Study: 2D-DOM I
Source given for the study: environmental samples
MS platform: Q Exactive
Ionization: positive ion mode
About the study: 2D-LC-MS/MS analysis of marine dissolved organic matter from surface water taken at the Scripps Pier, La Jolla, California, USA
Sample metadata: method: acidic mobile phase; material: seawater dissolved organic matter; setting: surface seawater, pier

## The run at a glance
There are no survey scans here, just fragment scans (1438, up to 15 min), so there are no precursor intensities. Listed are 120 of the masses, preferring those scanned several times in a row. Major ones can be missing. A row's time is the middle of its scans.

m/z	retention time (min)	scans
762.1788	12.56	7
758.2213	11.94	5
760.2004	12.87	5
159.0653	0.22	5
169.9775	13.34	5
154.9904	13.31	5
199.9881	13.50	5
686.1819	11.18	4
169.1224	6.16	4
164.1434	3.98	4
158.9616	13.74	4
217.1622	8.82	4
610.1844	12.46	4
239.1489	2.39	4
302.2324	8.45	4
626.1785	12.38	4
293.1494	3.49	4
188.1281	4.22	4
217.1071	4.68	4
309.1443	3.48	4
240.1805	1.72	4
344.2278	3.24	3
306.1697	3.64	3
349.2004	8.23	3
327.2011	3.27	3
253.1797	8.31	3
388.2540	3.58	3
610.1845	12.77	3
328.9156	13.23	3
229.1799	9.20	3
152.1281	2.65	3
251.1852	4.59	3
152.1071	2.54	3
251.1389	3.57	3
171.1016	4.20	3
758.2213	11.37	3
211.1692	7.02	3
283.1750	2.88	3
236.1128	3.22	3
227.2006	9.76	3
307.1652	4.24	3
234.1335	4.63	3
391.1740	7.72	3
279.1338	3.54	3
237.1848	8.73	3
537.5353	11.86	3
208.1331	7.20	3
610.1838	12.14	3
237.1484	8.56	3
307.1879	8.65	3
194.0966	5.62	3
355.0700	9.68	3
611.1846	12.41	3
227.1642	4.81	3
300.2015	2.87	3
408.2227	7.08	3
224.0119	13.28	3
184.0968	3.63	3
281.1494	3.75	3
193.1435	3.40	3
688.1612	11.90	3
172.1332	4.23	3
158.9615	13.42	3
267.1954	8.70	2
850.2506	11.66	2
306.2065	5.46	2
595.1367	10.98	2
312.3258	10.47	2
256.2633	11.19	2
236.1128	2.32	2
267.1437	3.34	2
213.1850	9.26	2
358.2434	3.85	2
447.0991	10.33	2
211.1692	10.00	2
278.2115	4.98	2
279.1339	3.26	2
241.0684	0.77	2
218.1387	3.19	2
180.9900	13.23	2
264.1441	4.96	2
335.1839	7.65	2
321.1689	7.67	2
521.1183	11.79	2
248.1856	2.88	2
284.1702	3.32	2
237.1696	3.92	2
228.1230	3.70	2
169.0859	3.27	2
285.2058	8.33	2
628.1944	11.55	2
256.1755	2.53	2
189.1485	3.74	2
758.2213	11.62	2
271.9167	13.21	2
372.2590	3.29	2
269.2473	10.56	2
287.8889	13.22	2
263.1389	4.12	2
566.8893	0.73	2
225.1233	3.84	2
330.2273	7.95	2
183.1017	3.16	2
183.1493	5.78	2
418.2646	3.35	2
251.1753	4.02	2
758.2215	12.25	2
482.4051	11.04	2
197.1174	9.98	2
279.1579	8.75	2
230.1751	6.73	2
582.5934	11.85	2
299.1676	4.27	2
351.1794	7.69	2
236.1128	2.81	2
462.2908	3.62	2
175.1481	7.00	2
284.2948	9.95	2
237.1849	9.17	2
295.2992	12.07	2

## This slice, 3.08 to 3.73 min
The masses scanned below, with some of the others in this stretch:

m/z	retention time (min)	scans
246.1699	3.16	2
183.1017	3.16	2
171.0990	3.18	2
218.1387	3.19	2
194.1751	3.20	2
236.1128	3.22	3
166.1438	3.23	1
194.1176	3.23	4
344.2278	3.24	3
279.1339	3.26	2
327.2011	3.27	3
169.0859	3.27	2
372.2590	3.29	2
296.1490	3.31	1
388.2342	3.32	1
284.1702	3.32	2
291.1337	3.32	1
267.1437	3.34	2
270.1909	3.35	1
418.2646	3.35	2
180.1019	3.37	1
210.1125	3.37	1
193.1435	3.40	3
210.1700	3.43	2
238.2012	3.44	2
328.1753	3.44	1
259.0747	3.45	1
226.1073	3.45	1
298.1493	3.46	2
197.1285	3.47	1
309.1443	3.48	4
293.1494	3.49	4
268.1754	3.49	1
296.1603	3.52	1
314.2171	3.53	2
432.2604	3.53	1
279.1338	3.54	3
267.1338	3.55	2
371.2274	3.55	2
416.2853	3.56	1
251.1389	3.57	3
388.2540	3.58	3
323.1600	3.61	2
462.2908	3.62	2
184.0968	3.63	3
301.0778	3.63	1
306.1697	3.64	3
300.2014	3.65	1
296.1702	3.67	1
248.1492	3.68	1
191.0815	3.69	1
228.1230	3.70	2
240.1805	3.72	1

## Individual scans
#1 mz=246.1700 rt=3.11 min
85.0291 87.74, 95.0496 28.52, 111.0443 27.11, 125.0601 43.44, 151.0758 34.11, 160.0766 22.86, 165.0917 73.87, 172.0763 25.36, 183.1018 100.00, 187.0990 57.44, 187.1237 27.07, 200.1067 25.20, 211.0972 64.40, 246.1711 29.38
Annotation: Composition C12H24NO4+; not identified further. Confidence 0.90.
Fragment ions:
- 246.1711 = C12H24NO4+ (precursor)
- 183.1018 = C10H15O3+
- 165.0917 = C10H13O2+
- 151.0758 = C9H11O2+
- 125.0601 = C7H9O2+
- 111.0443 = C6H7O2+
- 95.0496 = C6H7O+
- 85.0291 = C4H5O2+ (loss of C8H19NO2)

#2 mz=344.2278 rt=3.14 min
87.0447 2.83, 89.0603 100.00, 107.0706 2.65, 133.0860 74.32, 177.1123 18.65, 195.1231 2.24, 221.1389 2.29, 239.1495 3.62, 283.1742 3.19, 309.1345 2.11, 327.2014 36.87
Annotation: [M+NH4]+ of C14H30O8: heptaethylene glycol, OCCOCCOCCOCCOCCOCCOCCO. Confidence 0.96. Likely class: Organooxygen compounds.
Fragment ions:
- 327.2014 = C14H31O8+ (loss of NH3)
- 177.1123 = C8H17O4+
- 133.0860 = C6H13O3+
- 89.0603 = C4H9O2+
Structure candidates for C14H30O8 [M+NH4]+, most likely first:
- 0.96 heptaethylene glycol, OCCOCCOCCOCCOCCOCCOCCO
- 0.04 other

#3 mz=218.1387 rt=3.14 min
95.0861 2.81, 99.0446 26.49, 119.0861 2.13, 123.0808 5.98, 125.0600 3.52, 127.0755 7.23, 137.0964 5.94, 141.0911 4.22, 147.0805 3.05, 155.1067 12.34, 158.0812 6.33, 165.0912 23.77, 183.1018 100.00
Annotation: Likely formula C10H16O4 ([M+NH4]+, ion C10H20NO4+). Confidence 0.99.
Fragment ions:
- 183.1018 = C10H15O3+ (loss of H2O + NH3)
- 165.0912 = C10H13O2+ (loss of 2 H2O + NH3)
- 158.0812 = C7H12NO3+ (loss of C3H8O)
- 155.1067 = C9H15O2+ (loss of CH5NO2)
- 141.0911 = C8H13O2+ (loss of C2H7NO2)
- 137.0964 = C9H13O+
- 127.0755 = C7H11O2+ (loss of C3H9NO2)
- 123.0808 = C8H11O+
- 99.0446 = C5H7O2+ (loss of C5H13NO2)
Structure candidates for C10H16O4 [M+NH4]+, most likely first:
- 0.44 6,9-dioxo-decanoic acid, CC(=O)CCC(=O)CCCCC(=O)O
- 0.56 other

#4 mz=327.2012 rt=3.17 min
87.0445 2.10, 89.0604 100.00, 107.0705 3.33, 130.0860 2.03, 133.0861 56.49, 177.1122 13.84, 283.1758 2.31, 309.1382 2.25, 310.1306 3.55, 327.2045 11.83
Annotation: Appears at about the same time as scan 2, and together they fit one molecule, C14H30O8, as [M+NH4]+ there and [M+H]+ here. The ion is then C14H31O8+.
Fragment ions:
- 327.2045 = C14H31O8+ (precursor)
- 177.1122 = C8H17O4+ (loss of C6H14O4)
- 133.0861 = C6H13O3+ (loss of C8H18O5)
- 89.0604 = C4H9O2+

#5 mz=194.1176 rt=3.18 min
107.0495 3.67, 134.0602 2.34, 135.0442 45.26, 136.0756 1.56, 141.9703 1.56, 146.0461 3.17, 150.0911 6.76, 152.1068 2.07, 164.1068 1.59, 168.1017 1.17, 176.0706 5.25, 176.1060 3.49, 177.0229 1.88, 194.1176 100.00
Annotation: Composition C11H16NO2+; not identified further. Confidence 1.00.
Fragment ions:
- 194.1176 = C11H16NO2+ (precursor)
- 152.1068 = C9H14NO+ (loss of C2H2O)
- 150.0911 = C9H12NO+ (loss of C2H4O)
- 135.0442 = C8H7O2+ (loss of C3H9N)
- 134.0602 = C8H8NO+ (loss of C3H8O)
- 107.0495 = C7H7O+ (loss of C4H9NO)
Structure candidates, most likely first:
- 0.14 isoproterenol, CC(C)NCC(O)c1ccc(O)c(O)c1 as [M+H-H2O]+
- 0.06 2-phenyl-2-(propan-2-ylamino)acetic acid, CC(C)NC(C(=O)O)c1ccccc1 as [M+H]+
- 0.05 (4-carboxyphenyl)methyl-trimethylazanium, C[N+](C)(C)Cc1ccc(C(=O)O)cc1 as [M]+
- 0.04 2-phenyl-2-(propylamino)acetic acid, CCCNC(C(=O)O)c1ccccc1 as [M+H]+
- 0.71 other

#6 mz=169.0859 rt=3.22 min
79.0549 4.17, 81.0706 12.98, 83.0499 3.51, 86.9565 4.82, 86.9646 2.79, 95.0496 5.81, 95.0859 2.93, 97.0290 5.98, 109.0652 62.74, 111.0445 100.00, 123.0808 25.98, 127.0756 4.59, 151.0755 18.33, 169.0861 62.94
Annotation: Composition C9H13O3+; not identified further. Confidence 1.00.
Fragment ions:
- 169.0861 = C9H13O3+ (precursor)
- 151.0755 = C9H11O2+ (loss of H2O)
- 127.0756 = C7H11O2+ (loss of C2H2O)
- 123.0808 = C8H11O+ (loss of CH2O2)
- 111.0445 = C6H7O2+ (loss of C3H6O)
- 109.0652 = C7H9O+ (loss of C2H4O2)
- 97.0290 = C5H5O2+ (loss of C4H8O)
- 95.0496 = C6H7O+ (loss of C3H6O2)
- 81.0706 = C6H9+ (loss of C3H4O3)
- 79.0549 = C6H7+ (loss of C3H6O3)

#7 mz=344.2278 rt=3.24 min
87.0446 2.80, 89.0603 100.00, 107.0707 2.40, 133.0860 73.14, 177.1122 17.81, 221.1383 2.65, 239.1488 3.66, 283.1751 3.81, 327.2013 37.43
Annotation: [M+NH4]+ of C14H30O8: heptaethylene glycol, OCCOCCOCCOCCOCCOCCOCCO. Confidence 0.96.
Fragment ions:
- 327.2013 = C14H31O8+ (loss of NH3)
- 177.1122 = C8H17O4+
- 133.0860 = C6H13O3+
- 89.0603 = C4H9O2+
Structure candidates for C14H30O8 [M+NH4]+, most likely first:
- 0.96 heptaethylene glycol, OCCOCCOCCOCCOCCOCCOCCO
- 0.04 other

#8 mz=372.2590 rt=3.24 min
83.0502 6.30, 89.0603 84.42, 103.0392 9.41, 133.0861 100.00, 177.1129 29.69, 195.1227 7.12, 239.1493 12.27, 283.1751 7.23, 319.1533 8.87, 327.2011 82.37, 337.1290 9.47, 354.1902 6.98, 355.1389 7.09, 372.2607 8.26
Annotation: Likely formula C16H34O8 ([M+NH4]+, ion C16H38NO8+). Confidence 0.94.
Fragment ions:
- 372.2607 = C16H38NO8+ (precursor)
- 327.2011 = C14H31O8+ (loss of C2H7N)
- 283.1751 = C12H27O7+ (loss of C4H11NO)
- 239.1493 = C10H23O6+ (loss of C6H15NO2)
- 195.1227 = C8H19O5+ (loss of C8H19NO3)
- 177.1129 = C8H17O4+
- 133.0861 = C6H13O3+
- 103.0392 = C4H7O3+
- 89.0603 = C4H9O2+
- 83.0502 = C5H7O+
Structure candidates for C16H34O8 [M+NH4]+, most likely first:
- 0.20 CCOCCOCCOCCOCCOCCOCCOCCO
- 0.80 other

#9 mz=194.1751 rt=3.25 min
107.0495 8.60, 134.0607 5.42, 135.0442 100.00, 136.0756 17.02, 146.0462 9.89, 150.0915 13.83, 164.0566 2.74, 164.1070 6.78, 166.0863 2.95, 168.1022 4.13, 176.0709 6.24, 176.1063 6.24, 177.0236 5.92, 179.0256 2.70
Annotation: Unassigned.

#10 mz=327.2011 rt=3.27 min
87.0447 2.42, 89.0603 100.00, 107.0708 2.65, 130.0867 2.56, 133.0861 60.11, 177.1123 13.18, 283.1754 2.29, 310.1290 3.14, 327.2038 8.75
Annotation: Appears at about the same time as scan 2, and together they fit one molecule, C14H30O8, as [M+NH4]+ there and [M+H]+ here. So this ion is probably C14H31O8+.
Fragment ions:
- 327.2038 = C14H31O8+ (precursor)
- 177.1123 = C8H17O4+ (loss of C6H14O4)
- 133.0861 = C6H13O3+ (loss of C8H18O5)
- 89.0603 = C4H9O2+

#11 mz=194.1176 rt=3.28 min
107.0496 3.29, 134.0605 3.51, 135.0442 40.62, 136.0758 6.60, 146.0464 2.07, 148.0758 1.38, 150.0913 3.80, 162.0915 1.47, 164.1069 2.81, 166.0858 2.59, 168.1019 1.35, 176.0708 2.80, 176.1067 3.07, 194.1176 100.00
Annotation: Composition C11H16NO2+; not identified further. Confidence 0.99.
Fragment ions:
- 194.1176 = C11H16NO2+ (precursor)
- 176.1067 = C11H14NO+ (loss of H2O)
- 166.0858 = C9H12NO2+ (loss of C2H4)
- 164.1069 = C10H14NO+ (loss of CH2O)
- 150.0913 = C9H12NO+ (loss of C2H4O)
- 136.0758 = C8H10NO+ (loss of C3H6O)
- 135.0442 = C8H7O2+ (loss of C3H9N)
- 134.0605 = C8H8NO+ (loss of C3H8O)
- 107.0496 = C7H7O+ (loss of C4H9NO)

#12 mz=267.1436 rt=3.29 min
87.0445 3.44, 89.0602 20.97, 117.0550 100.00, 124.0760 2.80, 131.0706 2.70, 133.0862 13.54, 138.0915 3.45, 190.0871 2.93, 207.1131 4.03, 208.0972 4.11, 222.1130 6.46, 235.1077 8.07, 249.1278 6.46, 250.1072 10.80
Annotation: Likely formula C11H22O7 ([M+H]+, ion C11H23O7+). Confidence 0.98. Likely class: Carboxylic acids and derivatives.
Fragment ions:
- 133.0862 = C6H13O3+ (loss of C5H10O4)
- 117.0550 = C5H9O3+ (loss of C6H14O4)
- 89.0602 = C4H9O2+ (loss of C7H14O5)
Structure candidates for C11H22O7 [M+H]+, most likely first:
- 0.22 COC(=O)COCCOCCOCCOCCO
- 0.78 other

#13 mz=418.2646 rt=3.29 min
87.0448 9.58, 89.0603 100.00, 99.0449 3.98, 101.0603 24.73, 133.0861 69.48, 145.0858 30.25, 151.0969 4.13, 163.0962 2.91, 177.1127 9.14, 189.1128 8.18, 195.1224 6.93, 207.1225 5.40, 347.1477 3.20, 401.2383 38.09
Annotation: Likely formula C17H36O10 ([M+NH4]+, ion C17H40NO10+). Confidence 1.00. Likely class: Glycerolipids.
Fragment ions:
- 401.2383 = C17H37O10+ (loss of NH3)
- 207.1225 = C9H19O5+
- 195.1224 = C8H19O5+
- 189.1128 = C9H17O4+
- 177.1127 = C8H17O4+
- 151.0969 = C6H15O4+
- 145.0858 = C7H13O3+
- 133.0861 = C6H13O3+
- 101.0603 = C5H9O2+
- 89.0603 = C4H9O2+
- 87.0448 = C4H7O2+
Structure candidates for C17H36O10 [M+NH4]+, most likely first:
- 0.08 OCCOCCOCCOCCOCCOCC(O)COCCOCCO (in silico)
- 0.07 OCCOCCOCCOCCOCC(O)COCCOCCOCCO (in silico)
- 0.85 other

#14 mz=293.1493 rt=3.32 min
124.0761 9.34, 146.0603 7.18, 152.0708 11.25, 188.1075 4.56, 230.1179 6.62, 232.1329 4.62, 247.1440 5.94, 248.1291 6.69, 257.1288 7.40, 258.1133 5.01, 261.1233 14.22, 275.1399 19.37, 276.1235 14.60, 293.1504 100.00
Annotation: Composition C15H21N2O4+; not identified further. Confidence 0.96.
Fragment ions:
- 293.1504 = C15H21N2O4+ (precursor)
- 276.1235 = C15H18NO4+ (loss of NH3)
- 275.1399 = C15H19N2O3+ (loss of H2O)
- 261.1233 = C14H17N2O3+ (loss of CH4O)
- 258.1133 = C15H16NO3+ (loss of H2O + NH3)
- 257.1288 = C15H17N2O2+ (loss of 2 H2O)
- 248.1291 = C14H18NO3+ (loss of CH3NO)
- 247.1440 = C14H19N2O2+ (loss of CH2O2)
- 232.1329 = C14H18NO2+ (loss of CH3NO2)
- 230.1179 = C14H16NO2+ (loss of CH5NO2)
- 188.1075 = C12H14NO+ (loss of C3H7NO3)
- 152.0708 = C8H10NO2+ (loss of C7H11NO2)
- 146.0603 = C9H8NO+ (loss of C6H13NO3)
- 124.0761 = C7H10NO+ (loss of C8H11NO3)

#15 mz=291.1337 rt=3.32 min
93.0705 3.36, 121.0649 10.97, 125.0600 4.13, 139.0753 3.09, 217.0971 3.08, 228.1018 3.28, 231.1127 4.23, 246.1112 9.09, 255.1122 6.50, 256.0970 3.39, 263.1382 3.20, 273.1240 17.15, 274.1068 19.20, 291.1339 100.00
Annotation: Composition C15H19N2O4+; not identified further. Confidence 1.00.
Fragment ions:
- 291.1339 = C15H19N2O4+ (precursor)
- 273.1240 = C15H17N2O3+ (loss of H2O)
- 256.0970 = C15H14NO3+ (loss of H2O + NH3)
- 231.1127 = C13H15N2O2+ (loss of C2H4O2)
- 228.1018 = C14H14NO2+ (loss of CH5NO2)
- 217.0971 = C12H13N2O2+ (loss of C3H6O2)
- 139.0753 = C8H11O2+ (loss of C7H8N2O2)
- 125.0600 = C7H9O2+ (loss of C8H10N2O2)
- 121.0649 = C8H9O+ (loss of C7H10N2O3)
- 93.0705 = C7H9+ (loss of C8H10N2O4)

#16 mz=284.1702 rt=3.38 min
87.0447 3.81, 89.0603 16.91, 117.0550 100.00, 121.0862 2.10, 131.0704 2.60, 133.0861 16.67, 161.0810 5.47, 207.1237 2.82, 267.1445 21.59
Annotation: Elutes with scan 12, and together they fit one molecule, C11H22O7, as [M+H]+ there and [M+NH4]+ here. Tentatively COC(=O)COCCOCCOCCOCCO (C11H22O7, [M+NH4]+). Confidence 0.69. Likely class: Carboxylic acids and derivatives.
Fragment ions:
- 267.1445 = C11H23O7+ (loss of NH3)
- 133.0861 = C6H13O3+ (loss of C5H13NO4)
- 117.0550 = C5H9O3+
- 89.0603 = C4H9O2+ (loss of C7H17NO5)
Structure candidates for C11H22O7 [M+NH4]+, most likely first:
- 0.69 COC(=O)COCCOCCOCCOCCO
- 0.31 other

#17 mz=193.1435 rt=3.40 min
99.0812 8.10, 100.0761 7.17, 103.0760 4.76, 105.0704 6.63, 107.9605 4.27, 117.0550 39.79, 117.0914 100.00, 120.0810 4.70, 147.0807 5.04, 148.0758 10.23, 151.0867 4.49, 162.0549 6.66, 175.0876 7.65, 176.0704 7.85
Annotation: Likely formula C9H20O4 ([M+H]+, ion C9H21O4+). Confidence 0.96. Likely class: Organooxygen compounds.
Fragment ions:
- 117.0914 = C6H13O2+ (loss of C3H8O2)
- 105.0704 = C8H9+
- 103.0760 = C5H11O2+ (loss of C4H10O2)
- 99.0812 = C6H11O+

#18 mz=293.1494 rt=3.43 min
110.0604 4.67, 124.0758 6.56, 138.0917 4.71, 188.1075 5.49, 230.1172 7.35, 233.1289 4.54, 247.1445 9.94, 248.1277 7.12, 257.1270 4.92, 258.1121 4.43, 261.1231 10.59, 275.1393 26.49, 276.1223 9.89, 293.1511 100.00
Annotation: Likely formula C15H20N2O4 ([M+H]+, ion C15H21N2O4+). Confidence 0.84.
Fragment ions:
- 293.1511 = C15H21N2O4+ (precursor)
- 275.1393 = C15H19N2O3+ (loss of H2O)
- 261.1231 = C14H17N2O3+ (loss of CH4O)
- 258.1121 = C15H16NO3+ (loss of H2O + NH3)
- 248.1277 = C14H18NO3+ (loss of CH3NO)
- 247.1445 = C14H19N2O2+ (loss of CH2O2)
- 233.1289 = C13H17N2O2+ (loss of C2H4O2)
- 230.1172 = C14H16NO2+ (loss of CH5NO2)
- 188.1075 = C12H14NO+ (loss of C3H7NO3)
- 138.0917 = C8H12NO+ (loss of C7H9NO3)
- 124.0758 = C7H10NO+ (loss of C8H11NO3)
- 110.0604 = C6H8NO+ (loss of C9H13NO3)
Structure candidates for C15H20N2O4 [M+H]+, most likely first:
- 0.26 Epiderstatin, CC1CC(C)C(O)=NC1=CC(=O)CC1CC(=O)N=C(O)C1
- 0.15 Bripiodionen, CC(C)C1OC(=C2C(=O)C(CC(N)=O)N=C2O)C=CC1C
- 0.06 CC1CC(C)C(O)=C(C(=N)CC2CC(=O)NC(=O)C2)C1=O
- 0.05 CC1(C)CC(=O)C(C(=N)CC2CC(=O)NC(=O)C2)=C(O)C1
- 0.48 other

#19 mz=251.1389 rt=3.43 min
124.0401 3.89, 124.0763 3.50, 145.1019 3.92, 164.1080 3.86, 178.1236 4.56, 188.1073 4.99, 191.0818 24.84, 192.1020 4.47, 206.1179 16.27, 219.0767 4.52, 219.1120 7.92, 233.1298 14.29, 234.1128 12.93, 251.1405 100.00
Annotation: Composition C13H19N2O3+; not identified further. Confidence 0.99.
Fragment ions:
- 251.1405 = C13H19N2O3+ (precursor)
- 234.1128 = C13H16NO3+ (loss of NH3)
- 233.1298 = C13H17N2O2+ (loss of H2O)
- 206.1179 = C12H16NO2+ (loss of CH3NO)
- 192.1020 = C11H14NO2+ (loss of C2H5NO)
- 191.0818 = C10H11N2O2+ (loss of C3H8O)
- 188.1073 = C12H14NO+ (loss of CH5NO2)
- 178.1236 = C11H16NO+ (loss of C2H3NO2)
- 164.1080 = C10H14NO+ (loss of C3H5NO2)
- 145.1019 = C11H13+ (loss of C2H6N2O3)
- 124.0763 = C7H10NO+ (loss of C6H9NO2)
- 124.0401 = C6H6NO2+ (loss of C7H13NO)

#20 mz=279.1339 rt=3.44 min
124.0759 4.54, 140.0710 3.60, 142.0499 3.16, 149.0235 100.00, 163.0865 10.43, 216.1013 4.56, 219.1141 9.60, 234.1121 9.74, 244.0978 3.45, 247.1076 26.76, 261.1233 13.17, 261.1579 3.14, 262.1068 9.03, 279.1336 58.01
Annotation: Likely formula C14H18N2O4 ([M+H]+, ion C14H19N2O4+). Confidence 0.84.
Fragment ions:
- 279.1336 = C14H19N2O4+ (precursor)
- 261.1233 = C14H17N2O3+ (loss of H2O)
- 247.1076 = C13H15N2O3+ (loss of CH4O)
- 234.1121 = C13H16NO3+ (loss of CH3NO)
- 219.1141 = C12H15N2O2+ (loss of C2H4O2)
- 163.0865 = C9H11N2O+ (loss of C5H8O3)
- 149.0235 = C8H5O3+ (loss of C6H14N2O)
- 124.0759 = C7H10NO+ (loss of C7H9NO3)

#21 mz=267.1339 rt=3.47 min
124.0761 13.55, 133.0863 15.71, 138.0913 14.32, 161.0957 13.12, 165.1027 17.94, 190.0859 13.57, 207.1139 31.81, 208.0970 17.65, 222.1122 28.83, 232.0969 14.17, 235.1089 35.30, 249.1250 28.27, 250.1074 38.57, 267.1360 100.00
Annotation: Tentative composition C13H19N2O4+. Confidence 0.79.
Fragment ions:
- 267.1360 = C13H19N2O4+ (precursor)
- 250.1074 = C13H16NO4+ (loss of NH3)
- 235.1089 = C12H15N2O3+ (loss of CH4O)
- 232.0969 = C13H14NO3+ (loss of H2O + NH3)
- 222.1122 = C12H16NO3+ (loss of CH3NO)
- 208.0970 = C11H14NO3+ (loss of C2H5NO)
- 207.1139 = C11H15N2O2+ (loss of C2H4O2)
- 190.0859 = C11H12NO2+ (loss of C2H7NO2)
- 165.1027 = C9H13N2O+ (loss of C4H6O3)
- 161.0957 = C11H13O+ (loss of C2H6N2O3)
- 138.0913 = C8H12NO+ (loss of C5H7NO3)
- 133.0863 = C6H13O3+ (loss of C7H6N2O)
- 124.0761 = C7H10NO+ (loss of C6H9NO3)

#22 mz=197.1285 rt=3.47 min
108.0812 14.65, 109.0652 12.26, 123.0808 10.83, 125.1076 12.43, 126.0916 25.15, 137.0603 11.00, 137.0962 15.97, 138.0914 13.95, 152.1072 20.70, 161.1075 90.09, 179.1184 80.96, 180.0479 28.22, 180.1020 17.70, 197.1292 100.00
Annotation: Likely formula C10H16N2O2 ([M+H]+, ion C10H17N2O2+). Confidence 0.72.
Fragment ions:
- 197.1292 = C10H17N2O2+ (precursor)
- 180.1020 = C10H14NO2+ (loss of NH3)
- 179.1184 = C10H15N2O+ (loss of H2O)
- 161.1075 = C10H13N2+ (loss of 2 H2O)
- 152.1072 = C9H14NO+ (loss of CH3NO)
- 138.0914 = C8H12NO+ (loss of C2H5NO)
- 137.0962 = C9H13O+ (loss of CH4N2O)
- 137.0603 = C8H9O2+ (loss of C2H8N2)
- 126.0916 = C7H12NO+ (loss of C3H5NO)
- 125.1076 = C7H13N2+ (loss of C3H4O2)
- 123.0808 = C8H11O+ (loss of C2H6N2O)
- 109.0652 = C7H9O+ (loss of C3H8N2O)
- 108.0812 = C7H10N+ (loss of C3H7NO2)

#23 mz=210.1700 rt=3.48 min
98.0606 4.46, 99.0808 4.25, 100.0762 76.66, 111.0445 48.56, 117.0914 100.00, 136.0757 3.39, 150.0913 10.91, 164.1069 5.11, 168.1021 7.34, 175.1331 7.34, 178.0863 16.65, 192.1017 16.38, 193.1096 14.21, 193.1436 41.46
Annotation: Appears at about the same time as scan 17, and the two masses fit one molecule, C9H20O4, as [M+H]+ there and [M+NH4]+ here. So this ion is probably C9H24NO4+.
Fragment ions:
- 193.1436 = C9H21O4+ (loss of NH3)
- 175.1331 = C9H19O3+ (loss of H2O + NH3)
- 117.0914 = C6H13O2+
- 99.0808 = C6H11O+

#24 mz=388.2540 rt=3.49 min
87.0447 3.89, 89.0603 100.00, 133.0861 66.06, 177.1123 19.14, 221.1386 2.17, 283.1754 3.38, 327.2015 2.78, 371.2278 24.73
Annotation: [M+NH4]+ of C16H34O9: Octaethylene glycol, OCCOCCOCCOCCOCCOCCOCCOCCO. Confidence 0.91.
Fragment ions:
- 371.2278 = C16H35O9+ (loss of NH3)
- 177.1123 = C8H17O4+
- 133.0861 = C6H13O3+
- 89.0603 = C4H9O2+
Structure candidates for C16H34O9 [M+NH4]+, most likely first:
- 0.91 Octaethylene glycol, OCCOCCOCCOCCOCCOCCOCCOCCO
- 0.09 other

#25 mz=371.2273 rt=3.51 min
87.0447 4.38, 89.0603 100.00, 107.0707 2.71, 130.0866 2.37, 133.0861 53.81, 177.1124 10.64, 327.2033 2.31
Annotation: Elutes with scan 24, and together they fit one molecule, C16H34O9, as [M+NH4]+ there and [M+H]+ here. [M+H]+ of C16H34O9: Octaethylene glycol, OCCOCCOCCOCCOCCOCCOCCOCCO. Confidence 0.92. Likely class: Organooxygen compounds.
Fragment ions:
- 177.1124 = C8H17O4+ (loss of C8H18O5)
- 133.0861 = C6H13O3+
- 89.0603 = C4H9O2+
- 87.0447 = C4H7O2+
Structure candidates for C16H34O9 [M+H]+, most likely first:
- 0.92 Octaethylene glycol, OCCOCCOCCOCCOCCOCCOCCOCCO
- 0.08 other

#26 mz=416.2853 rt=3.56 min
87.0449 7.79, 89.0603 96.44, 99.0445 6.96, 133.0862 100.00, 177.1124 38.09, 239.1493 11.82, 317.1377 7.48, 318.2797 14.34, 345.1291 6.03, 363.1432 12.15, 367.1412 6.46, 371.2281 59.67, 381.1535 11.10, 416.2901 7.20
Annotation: Likely formula C18H38O9 ([M+NH4]+, ion C18H42NO9+). Confidence 0.81. Likely class: Organooxygen compounds.
Fragment ions:
- 416.2901 = C18H42NO9+ (precursor)
- 371.2281 = C16H35O9+ (loss of C2H7N)
- 239.1493 = C10H23O6+ (loss of C8H19NO3)
- 177.1124 = C8H17O4+
- 133.0862 = C6H13O3+
- 99.0445 = C5H7O2+
- 89.0603 = C4H9O2+
- 87.0449 = C4H7O2+
Structure candidates for C18H38O9 [M+NH4]+, most likely first:
- 0.41 3,6,9,12,15,18,21,24-octaoxahexacosan-1-ol, CCOCCOCCOCCOCCOCCOCCOCCOCCO
- 0.59 other

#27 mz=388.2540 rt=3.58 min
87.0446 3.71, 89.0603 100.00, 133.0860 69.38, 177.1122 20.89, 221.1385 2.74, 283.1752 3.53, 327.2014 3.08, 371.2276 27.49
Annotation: [M+NH4]+ of C16H34O9: Octaethylene glycol, OCCOCCOCCOCCOCCOCCOCCOCCO. Confidence 0.91. Likely class: Organooxygen compounds.
Fragment ions:
- 371.2276 = C16H35O9+ (loss of NH3)
- 177.1122 = C8H17O4+
- 133.0860 = C6H13O3+
- 89.0603 = C4H9O2+
Structure candidates for C16H34O9 [M+NH4]+, most likely first:
- 0.91 Octaethylene glycol, OCCOCCOCCOCCOCCOCCOCCOCCO
- 0.09 other

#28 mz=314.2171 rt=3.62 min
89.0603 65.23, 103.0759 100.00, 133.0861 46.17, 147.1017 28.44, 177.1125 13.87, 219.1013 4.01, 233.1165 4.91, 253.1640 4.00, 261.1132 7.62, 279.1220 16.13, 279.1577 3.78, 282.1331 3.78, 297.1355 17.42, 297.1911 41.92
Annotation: Likely formula C13H28O7 ([M+NH4]+, ion C13H32NO7+). Confidence 0.97.
Fragment ions:
- 297.1911 = C13H29O7+ (loss of NH3)
- 147.1017 = C7H15O3+
- 133.0861 = C6H13O3+
- 103.0759 = C5H11O2+
- 89.0603 = C4H9O2+
Structure candidates for C13H28O7 [M+NH4]+, most likely first:
- 0.46 hexaethylene glycol monomethyl ether, COCCOCCOCCOCCOCCOCCO
- 0.54 other

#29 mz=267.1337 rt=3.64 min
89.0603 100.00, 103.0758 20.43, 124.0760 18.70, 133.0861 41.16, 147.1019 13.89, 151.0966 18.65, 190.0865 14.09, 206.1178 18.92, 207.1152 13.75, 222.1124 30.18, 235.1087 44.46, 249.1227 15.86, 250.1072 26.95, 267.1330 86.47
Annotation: Tentative composition C13H19N2O4+. Confidence 0.85.
Fragment ions:
- 267.1330 = C13H19N2O4+ (precursor)
- 250.1072 = C13H16NO4+ (loss of NH3)
- 235.1087 = C12H15N2O3+ (loss of CH4O)
- 222.1124 = C12H16NO3+ (loss of CH3NO)
- 206.1178 = C12H16NO2+ (loss of CH3NO2)
- 190.0865 = C11H12NO2+ (loss of C2H7NO2)
- 151.0966 = C6H15O4+ (loss of C7H4N2)
- 147.1019 = C7H15O3+ (loss of C6H4N2O)
- 133.0861 = C6H13O3+ (loss of C7H6N2O)
- 124.0760 = C7H10NO+ (loss of C6H9NO3)
- 103.0758 = C5H11O2+ (loss of C8H8N2O2)
- 89.0603 = C4H9O2+ (loss of C9H10N2O2)

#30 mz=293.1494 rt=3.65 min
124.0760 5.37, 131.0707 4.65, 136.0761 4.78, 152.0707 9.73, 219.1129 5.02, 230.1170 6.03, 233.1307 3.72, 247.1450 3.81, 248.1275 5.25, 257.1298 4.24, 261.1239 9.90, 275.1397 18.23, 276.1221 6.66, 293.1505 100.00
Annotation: Composition C15H21N2O4+; not identified further. Confidence 0.96.
Fragment ions:
- 293.1505 = C15H21N2O4+ (precursor)
- 275.1397 = C15H19N2O3+ (loss of H2O)
- 261.1239 = C14H17N2O3+ (loss of CH4O)
- 257.1298 = C15H17N2O2+ (loss of 2 H2O)
- 247.1450 = C14H19N2O2+ (loss of CH2O2)
- 219.1129 = C12H15N2O2+ (loss of C3H6O2)
- 152.0707 = C8H10NO2+ (loss of C7H11NO2)
- 136.0761 = C8H10NO+ (loss of C7H11NO3)
- 131.0707 = C6H11O3+ (loss of C9H10N2O)
- 124.0760 = C7H10NO+ (loss of C8H11NO3)
Structure candidates for C15H20N2O4 [M+H]+, most likely first:
- 0.19 Epiderstatin, CC1CC(C)C(O)=NC1=CC(=O)CC1CC(=O)N=C(O)C1
- 0.17 Bripiodionen, CC(C)C1OC(=C2C(=O)C(CC(N)=O)N=C2O)C=CC1C
- 0.05 CC1(C)CC(=O)C(C(=N)CC2CC(=O)NC(=O)C2)=C(O)C1
- 0.04 CC1CC(C)C(O)=C(C(=N)CC2CC(=O)NC(=O)C2)C1=O
- 0.55 other

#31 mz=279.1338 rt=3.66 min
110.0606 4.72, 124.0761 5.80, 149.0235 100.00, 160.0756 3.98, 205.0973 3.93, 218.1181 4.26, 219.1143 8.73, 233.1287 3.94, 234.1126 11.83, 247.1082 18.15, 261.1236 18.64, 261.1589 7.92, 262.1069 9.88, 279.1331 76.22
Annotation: Composition C14H19N2O4+; not identified further. Confidence 0.98.
Fragment ions:
- 279.1331 = C14H19N2O4+ (precursor)
- 261.1236 = C14H17N2O3+ (loss of H2O)
- 247.1082 = C13H15N2O3+ (loss of CH4O)
- 234.1126 = C13H16NO3+ (loss of CH3NO)
- 219.1143 = C12H15N2O2+ (loss of C2H4O2)
- 218.1181 = C13H16NO2+ (loss of CH3NO2)
- 149.0235 = C8H5O3+ (loss of C6H14N2O)
- 124.0761 = C7H10NO+ (loss of C7H9NO3)
- 110.0606 = C6H8NO+ (loss of C8H11NO3)

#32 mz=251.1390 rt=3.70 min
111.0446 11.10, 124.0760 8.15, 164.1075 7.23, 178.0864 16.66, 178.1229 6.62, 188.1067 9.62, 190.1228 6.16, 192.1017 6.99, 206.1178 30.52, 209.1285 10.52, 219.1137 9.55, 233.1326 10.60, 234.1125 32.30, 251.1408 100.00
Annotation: Composition C13H19N2O3+; not identified further. Confidence 1.00.
Fragment ions:
- 251.1408 = C13H19N2O3+ (precursor)
- 234.1125 = C13H16NO3+ (loss of NH3)
- 219.1137 = C12H15N2O2+ (loss of CH4O)
- 209.1285 = C11H17N2O2+ (loss of C2H2O)
- 206.1178 = C12H16NO2+ (loss of CH3NO)
- 192.1017 = C11H14NO2+ (loss of C2H5NO)
- 190.1228 = C12H16NO+ (loss of CH3NO2)
- 188.1067 = C12H14NO+ (loss of CH5NO2)
- 178.1229 = C11H16NO+ (loss of C2H3NO2)
- 178.0864 = C10H12NO2+ (loss of C3H7NO)
- 164.1075 = C10H14NO+ (loss of C3H5NO2)
- 124.0760 = C7H10NO+ (loss of C6H9NO2)
- 111.0446 = C6H7O2+ (loss of C7H12N2O)

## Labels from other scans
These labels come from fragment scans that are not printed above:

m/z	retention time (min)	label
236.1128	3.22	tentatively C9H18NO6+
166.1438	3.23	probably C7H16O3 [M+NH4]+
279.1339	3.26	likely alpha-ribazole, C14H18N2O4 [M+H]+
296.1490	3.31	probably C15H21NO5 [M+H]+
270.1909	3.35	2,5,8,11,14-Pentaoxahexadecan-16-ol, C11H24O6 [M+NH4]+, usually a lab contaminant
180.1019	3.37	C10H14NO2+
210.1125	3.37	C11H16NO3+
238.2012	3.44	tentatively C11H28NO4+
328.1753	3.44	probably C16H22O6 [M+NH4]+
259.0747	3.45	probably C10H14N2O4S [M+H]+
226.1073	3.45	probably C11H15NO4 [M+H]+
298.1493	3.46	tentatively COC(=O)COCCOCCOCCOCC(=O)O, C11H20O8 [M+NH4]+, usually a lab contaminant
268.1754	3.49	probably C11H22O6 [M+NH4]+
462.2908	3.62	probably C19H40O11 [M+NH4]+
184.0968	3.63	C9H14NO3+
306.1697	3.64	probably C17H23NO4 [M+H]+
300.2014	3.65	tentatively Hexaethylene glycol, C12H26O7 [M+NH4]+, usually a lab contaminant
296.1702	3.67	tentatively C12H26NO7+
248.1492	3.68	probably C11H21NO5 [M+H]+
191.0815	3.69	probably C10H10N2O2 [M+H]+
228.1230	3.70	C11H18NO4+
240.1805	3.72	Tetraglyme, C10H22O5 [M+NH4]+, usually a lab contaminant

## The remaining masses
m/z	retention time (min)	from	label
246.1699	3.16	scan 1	C12H24NO4+
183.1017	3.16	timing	probably [M+H-H2O]+ of the molecule that gives 218.1387 (C10H16O4)
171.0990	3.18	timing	probably [M+Na]+ of the molecule that gives 166.1438 (C7H16O3)
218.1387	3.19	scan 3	probably C10H16O4 [M+NH4]+
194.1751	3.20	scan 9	no label
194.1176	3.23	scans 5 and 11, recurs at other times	C11H16NO2+ (perhaps background, or a peak's tail)
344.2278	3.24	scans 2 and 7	heptaethylene glycol, C14H30O8 [M+NH4]+, usually a lab contaminant
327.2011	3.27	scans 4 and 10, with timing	probably [M+H]+ of the molecule that gives 344.2278 (heptaethylene glycol), usually a lab contaminant
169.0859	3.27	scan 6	C9H13O3+
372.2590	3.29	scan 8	probably C16H34O8 [M+NH4]+
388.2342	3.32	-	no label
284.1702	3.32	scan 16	tentatively COC(=O)COCCOCCOCCOCCO, C11H22O7 [M+NH4]+, usually a lab contaminant
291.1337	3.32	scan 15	C15H19N2O4+
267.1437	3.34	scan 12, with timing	probably [M+H]+ of the molecule that gives 284.1702 (tentatively COC(=O)COCCOCCOCCOCCO), usually a lab contaminant
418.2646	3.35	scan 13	probably C17H36O10 [M+NH4]+
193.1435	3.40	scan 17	probably C9H20O4 [M+H]+
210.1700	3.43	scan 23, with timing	probably [M+NH4]+ of the molecule that gives 193.1435 (C9H20O4)
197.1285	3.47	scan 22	probably C10H16N2O2 [M+H]+
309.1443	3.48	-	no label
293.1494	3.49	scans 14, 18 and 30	probably C15H20N2O4 [M+H]+
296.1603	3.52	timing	probably [M+NH4]+ of the molecule that gives 279.1338 (C14H18N2O4)
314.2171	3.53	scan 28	probably C13H28O7 [M+NH4]+, in a PEG-type series, so probably a contaminant
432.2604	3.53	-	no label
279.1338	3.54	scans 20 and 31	probably C14H18N2O4 [M+H]+
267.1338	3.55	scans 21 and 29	tentatively C13H19N2O4+
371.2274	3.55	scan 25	Octaethylene glycol, C16H34O9 [M+H]+, usually a lab contaminant
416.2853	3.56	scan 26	probably C18H38O9 [M+NH4]+
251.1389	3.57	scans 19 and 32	C13H19N2O3+
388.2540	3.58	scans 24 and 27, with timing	probably [M+NH4]+ of the molecule that gives 371.2274 (Octaethylene glycol), usually a lab contaminant
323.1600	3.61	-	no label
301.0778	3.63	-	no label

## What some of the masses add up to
- At 3.19 min, 2 masses probably come from one molecule, C10H16O4: 218.1387 [M+NH4]+ and 183.1017 [M+H-H2O]+.
- At 3.23 min, 2 masses probably come from one molecule, C7H16O3: 166.1438 [M+NH4]+ and 171.0990 [M+Na]+.
- At 3.24 min, 2 masses probably come from one molecule, heptaethylene glycol (C14H30O8), usually a lab contaminant: 344.2278 [M+NH4]+ and 327.2011 [M+H]+.
- At 3.32 min, 2 masses probably come from one molecule, tentatively COC(=O)COCCOCCOCCOCCO (C11H22O7), usually a lab contaminant: 284.1702 [M+NH4]+ and 267.1437 [M+H]+.
- At 3.40 min, 2 masses probably come from one molecule, C9H20O4: 193.1435 [M+H]+ and 210.1700 [M+NH4]+.
- At 3.54 min, 2 masses probably come from one molecule, C14H18N2O4: 279.1338 [M+H]+ and 296.1603 [M+NH4]+.
- At 3.55 min, 2 masses probably come from one molecule, Octaethylene glycol (C16H34O9), usually a lab contaminant: 371.2274 [M+H]+ and 388.2540 [M+NH4]+.